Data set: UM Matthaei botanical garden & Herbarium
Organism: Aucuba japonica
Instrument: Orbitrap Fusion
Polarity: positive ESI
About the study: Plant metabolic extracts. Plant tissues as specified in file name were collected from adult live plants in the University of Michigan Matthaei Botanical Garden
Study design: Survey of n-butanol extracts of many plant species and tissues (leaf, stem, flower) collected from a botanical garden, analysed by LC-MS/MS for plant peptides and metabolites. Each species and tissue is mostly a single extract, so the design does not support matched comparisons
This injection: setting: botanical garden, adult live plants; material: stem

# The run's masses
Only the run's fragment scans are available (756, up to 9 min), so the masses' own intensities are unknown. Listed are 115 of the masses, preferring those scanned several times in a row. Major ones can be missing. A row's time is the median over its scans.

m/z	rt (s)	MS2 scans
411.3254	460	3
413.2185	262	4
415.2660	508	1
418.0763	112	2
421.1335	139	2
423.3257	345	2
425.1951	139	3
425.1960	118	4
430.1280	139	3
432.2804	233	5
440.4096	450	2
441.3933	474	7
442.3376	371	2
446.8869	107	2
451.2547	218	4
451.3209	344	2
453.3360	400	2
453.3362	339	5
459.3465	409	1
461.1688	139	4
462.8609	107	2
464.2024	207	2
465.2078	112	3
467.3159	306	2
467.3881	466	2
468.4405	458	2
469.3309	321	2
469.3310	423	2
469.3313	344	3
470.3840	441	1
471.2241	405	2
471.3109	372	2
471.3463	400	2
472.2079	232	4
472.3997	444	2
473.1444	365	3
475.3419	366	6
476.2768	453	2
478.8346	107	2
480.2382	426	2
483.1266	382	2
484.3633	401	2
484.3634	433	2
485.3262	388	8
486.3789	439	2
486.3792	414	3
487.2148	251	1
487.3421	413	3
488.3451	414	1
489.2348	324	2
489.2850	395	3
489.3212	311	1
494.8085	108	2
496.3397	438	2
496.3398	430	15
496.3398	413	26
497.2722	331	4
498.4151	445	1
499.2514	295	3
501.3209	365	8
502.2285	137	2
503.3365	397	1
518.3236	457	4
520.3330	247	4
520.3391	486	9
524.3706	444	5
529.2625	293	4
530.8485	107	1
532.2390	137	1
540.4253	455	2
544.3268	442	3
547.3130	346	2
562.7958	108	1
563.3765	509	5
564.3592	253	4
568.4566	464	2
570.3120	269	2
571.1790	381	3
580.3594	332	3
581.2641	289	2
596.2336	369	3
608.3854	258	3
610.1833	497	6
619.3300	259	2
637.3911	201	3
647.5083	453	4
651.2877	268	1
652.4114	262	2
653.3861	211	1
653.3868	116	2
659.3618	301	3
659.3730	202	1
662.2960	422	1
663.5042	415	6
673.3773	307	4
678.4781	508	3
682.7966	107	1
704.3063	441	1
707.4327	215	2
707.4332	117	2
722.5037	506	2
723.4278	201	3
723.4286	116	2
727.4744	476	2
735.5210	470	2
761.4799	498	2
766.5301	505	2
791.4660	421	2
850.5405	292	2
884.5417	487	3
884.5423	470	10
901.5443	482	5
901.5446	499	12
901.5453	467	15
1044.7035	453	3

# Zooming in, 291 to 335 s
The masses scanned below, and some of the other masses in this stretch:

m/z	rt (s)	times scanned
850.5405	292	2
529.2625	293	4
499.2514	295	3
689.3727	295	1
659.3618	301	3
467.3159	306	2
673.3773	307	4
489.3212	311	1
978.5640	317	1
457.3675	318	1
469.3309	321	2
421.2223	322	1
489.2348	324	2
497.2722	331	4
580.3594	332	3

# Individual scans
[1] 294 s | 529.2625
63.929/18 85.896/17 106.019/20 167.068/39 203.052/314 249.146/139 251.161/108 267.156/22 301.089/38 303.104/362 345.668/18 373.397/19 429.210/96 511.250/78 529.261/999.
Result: Formula candidates: C28H35F2N4O4+, score 0.18.

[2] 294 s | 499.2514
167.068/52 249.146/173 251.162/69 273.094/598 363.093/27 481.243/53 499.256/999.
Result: Ion C23H40NaO10+, likely [M+Na]+ of C23H40O10; structure open.
Peaks: 499.256 precursor; 481.243 C23H38NaO9+ (loss of H2O); 273.094 C10H18NaO7+; 251.162 C13H24NaO3+; 249.146 C13H22NaO3+; 167.068 C7H12NaO3+

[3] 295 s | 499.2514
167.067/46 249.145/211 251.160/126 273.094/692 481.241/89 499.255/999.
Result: Ion C23H40NaO10+, likely [M+Na]+ of C23H40O10; structure open. This scan alone may not settle the call.
Peaks: 499.255 precursor; 481.241 C23H38NaO9+ (loss of H2O); 273.094 C10H18NaO7+; 167.067 C7H12NaO3+

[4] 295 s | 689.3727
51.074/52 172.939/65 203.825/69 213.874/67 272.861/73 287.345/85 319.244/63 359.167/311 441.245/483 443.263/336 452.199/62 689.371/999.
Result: Formula candidates: C38H57O9S+, score 0.35.

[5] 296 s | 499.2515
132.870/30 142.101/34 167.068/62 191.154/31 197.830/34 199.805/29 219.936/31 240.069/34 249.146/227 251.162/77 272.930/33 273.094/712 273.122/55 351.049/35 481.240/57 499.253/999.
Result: Ion formula C23H40NaO10+; adduct and structure open. This scan alone may not settle the call.

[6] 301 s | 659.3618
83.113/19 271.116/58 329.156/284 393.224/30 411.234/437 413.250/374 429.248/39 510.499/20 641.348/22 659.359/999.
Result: No annotation.

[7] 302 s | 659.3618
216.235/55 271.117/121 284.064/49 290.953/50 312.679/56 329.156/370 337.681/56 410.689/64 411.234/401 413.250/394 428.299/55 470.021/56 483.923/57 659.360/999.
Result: Formula candidates: C37H55O8S+, score 0.09.

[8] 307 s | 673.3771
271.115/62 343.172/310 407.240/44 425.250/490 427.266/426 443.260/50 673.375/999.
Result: Unknown.

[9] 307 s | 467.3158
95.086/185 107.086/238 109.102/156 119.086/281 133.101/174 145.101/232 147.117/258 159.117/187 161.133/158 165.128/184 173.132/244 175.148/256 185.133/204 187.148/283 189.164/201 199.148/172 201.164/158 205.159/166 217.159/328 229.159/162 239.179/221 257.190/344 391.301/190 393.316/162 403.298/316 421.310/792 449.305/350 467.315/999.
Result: Ion formula C30H43O4+; adduct and structure open. Likely class: Prenol lipids.
Peaks: 467.315 precursor; 449.305 C30H41O3+ (loss of H2O); 421.310 C29H41O2+ (loss of CH2O2); 393.316 C28H41O+ (loss of C2H2O3); 391.301 C28H39O+ (loss of C2H4O3); 257.190 C18H25O+; 239.179 C18H23+; 229.159 C16H21O+; 217.159 C15H21O+; 205.159 C14H21O+; 201.164 C15H21+; 199.148 C15H19+; 189.164 C14H21+; 187.148 C14H19+; 185.133 C14H17+; 175.148 C13H19+; 173.132 C13H17+; 165.128 C11H17O+; 161.133 C12H17+; 159.117 C12H15+; 147.117 C11H15+; 145.101 C11H13+; 133.101 C10H13+; 119.086 C9H11+; 109.102 C8H13+; 107.086 C8H11+; 95.086 C7H11+

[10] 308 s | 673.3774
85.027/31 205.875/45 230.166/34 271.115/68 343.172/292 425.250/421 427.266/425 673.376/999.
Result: No annotation.

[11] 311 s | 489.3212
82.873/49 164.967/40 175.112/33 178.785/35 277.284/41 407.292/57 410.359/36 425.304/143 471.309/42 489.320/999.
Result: Tentative composition C29H45O6+.

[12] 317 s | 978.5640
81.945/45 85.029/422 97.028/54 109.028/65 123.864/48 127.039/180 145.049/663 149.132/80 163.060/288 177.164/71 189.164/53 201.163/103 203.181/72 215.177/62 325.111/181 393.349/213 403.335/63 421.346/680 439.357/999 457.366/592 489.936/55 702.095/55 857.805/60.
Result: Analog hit: Mogroside III-A1 | CC(CCC(OC1OC(COC2OC(CO)C(O)C(O)C2O)C(O)C(O)C1OC1OC(CO)C(O)C(O)C1O)C(C)(C)O)C1CCC2(C)C3CC=C4C(CCC(O)C4(C)C)C3(C)C(O)CC12C | [M+NH4]+ | delta -2.0157 | -H2. 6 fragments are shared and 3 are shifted. Likely C48H80O19, observed as [M+NH4]+. The formula is firmer than the structure.
Peaks: 439.357 C30H47O2+; 421.346 C30H45O+; 325.111 C22H15NO2+•; 163.060 C6H11O5+; 145.049 C6H9O4+; 127.039 C6H7O3+; 97.028 C5H5O2+; 85.029 C4H5O2+

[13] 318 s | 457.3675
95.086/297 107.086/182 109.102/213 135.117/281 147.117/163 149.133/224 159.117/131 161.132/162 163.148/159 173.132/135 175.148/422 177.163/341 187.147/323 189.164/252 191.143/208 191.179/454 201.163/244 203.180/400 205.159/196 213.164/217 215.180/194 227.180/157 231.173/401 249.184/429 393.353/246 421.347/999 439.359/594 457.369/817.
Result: Ion formula C30H49O3+; adduct and structure open.
Peaks: 457.369 precursor; 439.359 C30H47O2+ (loss of H2O); 421.347 C30H45O+ (loss of 2 H2O); 393.353 C29H45+ (loss of CH2O2 + H2O); 249.184 C16H25O2+; 227.180 C17H23+; 215.180 C16H23+; 213.164 C16H21+; 205.159 C14H21O+; 203.180 C15H23+; 201.163 C15H21+; 191.143 C13H19O+; 189.164 C14H21+; 177.163 C13H21+; 175.148 C13H19+; 173.132 C13H17+; 163.148 C12H19+; 161.132 C12H17+; 159.117 C12H15+; 149.133 C11H17+; 147.117 C11H15+; 135.117 C10H15+; 109.102 C8H13+; 107.086 C8H11+; 95.086 C7H11+

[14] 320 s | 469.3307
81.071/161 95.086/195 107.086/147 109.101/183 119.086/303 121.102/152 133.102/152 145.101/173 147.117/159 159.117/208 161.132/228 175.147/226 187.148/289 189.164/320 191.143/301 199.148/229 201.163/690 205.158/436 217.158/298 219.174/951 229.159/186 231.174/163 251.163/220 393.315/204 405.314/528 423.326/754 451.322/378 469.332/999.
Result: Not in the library, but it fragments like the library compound (C=C(C)C1CCC2(C(=O)O)CCC3(C)C(CCC4C5(C)CCC(=O)C(C)(C)C5C(O)CC43C)C12) offset by -2.0157 = -H2. 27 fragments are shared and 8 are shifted. That gives C30H44O4 ([M+H]+). Treat the relationship as a lead only.
Peaks: 469.332 precursor; 451.322 C30H43O3+ (loss of H2O); 405.314 C29H41O+ (loss of CH2O2 + H2O); 229.159 C16H21O+; 219.174 C15H23O+; 217.158 C15H21O+; 201.163 C15H21+; 199.148 C15H19+; 191.143 C13H19O+; 189.164 C14H21+; 187.148 C14H19+; 161.132 C12H17+; 159.117 C12H15+; 147.117 C11H15+; 145.101 C11H13+; 133.102 C10H13+; 121.102 C9H13+; 119.086 C9H11+; 109.101 C8H13+; 107.086 C8H11+; 95.086 C7H11+; 81.071 C6H9+

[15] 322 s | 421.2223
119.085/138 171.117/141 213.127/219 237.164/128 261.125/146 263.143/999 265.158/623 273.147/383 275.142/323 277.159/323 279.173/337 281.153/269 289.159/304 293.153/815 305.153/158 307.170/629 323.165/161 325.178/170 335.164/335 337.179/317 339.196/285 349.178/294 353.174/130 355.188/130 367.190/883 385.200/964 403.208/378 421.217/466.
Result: Ion C23H33O7+, likely [M+H]+ of C23H32O7; structure open.

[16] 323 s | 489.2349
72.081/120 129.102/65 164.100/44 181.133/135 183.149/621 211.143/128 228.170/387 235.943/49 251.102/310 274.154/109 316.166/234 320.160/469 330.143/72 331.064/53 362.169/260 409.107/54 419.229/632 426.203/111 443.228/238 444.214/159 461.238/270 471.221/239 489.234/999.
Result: Tentative composition C24H33N4O7+. The call may need more than this one scan.
Peaks: 489.234 precursor; 444.214 C23H30N3O6+ (loss of CH3NO); 426.203 C23H28N3O5+ (loss of CH5NO2); 419.229 C21H31N4O5+ (loss of C3H2O2); 330.143 C14H22N2O7+•; 316.166 C17H22N3O3+; 228.170 C11H22N3O2+; 183.149 C10H19N2O+; 181.133 C10H17N2O+; 129.102 C6H13N2O+; 72.081 C4H10N+
Candidates for C24H32N4O7 [M+H]+, with the chance of each: Cepaciachelin, NCCCCNC(=O)C(CCCCNC(=O)c1cccc(O)c1O)NC(=O)c1cccc(O)c1O (32%); other (68%)

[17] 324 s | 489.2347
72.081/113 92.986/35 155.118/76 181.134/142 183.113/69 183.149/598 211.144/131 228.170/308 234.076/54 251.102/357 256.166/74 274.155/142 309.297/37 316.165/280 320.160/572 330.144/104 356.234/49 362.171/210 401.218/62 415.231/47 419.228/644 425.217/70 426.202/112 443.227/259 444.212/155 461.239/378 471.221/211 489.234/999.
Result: Precursor loses CO to 461.239. Fragments with one fitting formula: 72.081 C4H10N+.

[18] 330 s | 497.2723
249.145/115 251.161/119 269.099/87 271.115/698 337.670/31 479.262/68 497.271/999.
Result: No confident match or formula.

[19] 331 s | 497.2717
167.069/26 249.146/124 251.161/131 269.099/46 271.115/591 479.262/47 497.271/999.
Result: Formula candidates: C21H41N2O11+, score 0.47.

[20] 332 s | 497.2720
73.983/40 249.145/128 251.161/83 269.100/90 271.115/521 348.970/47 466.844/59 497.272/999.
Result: No annotation.

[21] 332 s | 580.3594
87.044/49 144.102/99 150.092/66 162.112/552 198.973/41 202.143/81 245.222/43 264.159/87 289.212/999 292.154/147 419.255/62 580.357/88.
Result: Formula candidates: C30H50N3O8+, score 0.23.

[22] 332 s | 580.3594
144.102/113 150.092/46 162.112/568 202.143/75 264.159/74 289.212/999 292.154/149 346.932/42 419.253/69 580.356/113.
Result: Formula candidates: C30H50N3O8+, score 0.17.

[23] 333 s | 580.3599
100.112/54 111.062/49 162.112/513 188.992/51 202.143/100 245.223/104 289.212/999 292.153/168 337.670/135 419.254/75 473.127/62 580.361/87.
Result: Fragments with one fitting formula: 100.112 C6H14N+. Formula candidates: C30H50N3O8+, score 0.16.

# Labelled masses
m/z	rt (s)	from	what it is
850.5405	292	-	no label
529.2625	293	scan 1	no label
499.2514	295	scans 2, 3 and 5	probably C23H40O10 [M+Na]+
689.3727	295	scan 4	no label
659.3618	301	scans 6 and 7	no label
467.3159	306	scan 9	C30H43O4+
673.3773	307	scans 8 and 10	no label
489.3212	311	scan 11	tentatively C29H45O6+
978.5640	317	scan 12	probably C48H80O19 [M+NH4]+
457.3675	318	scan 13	C30H49O3+
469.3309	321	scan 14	probably C30H44O4 [M+H]+
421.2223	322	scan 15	probably C23H32O7 [M+H]+
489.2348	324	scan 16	tentatively C24H33N4O7+
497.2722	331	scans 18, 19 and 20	no label
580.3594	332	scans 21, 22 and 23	no label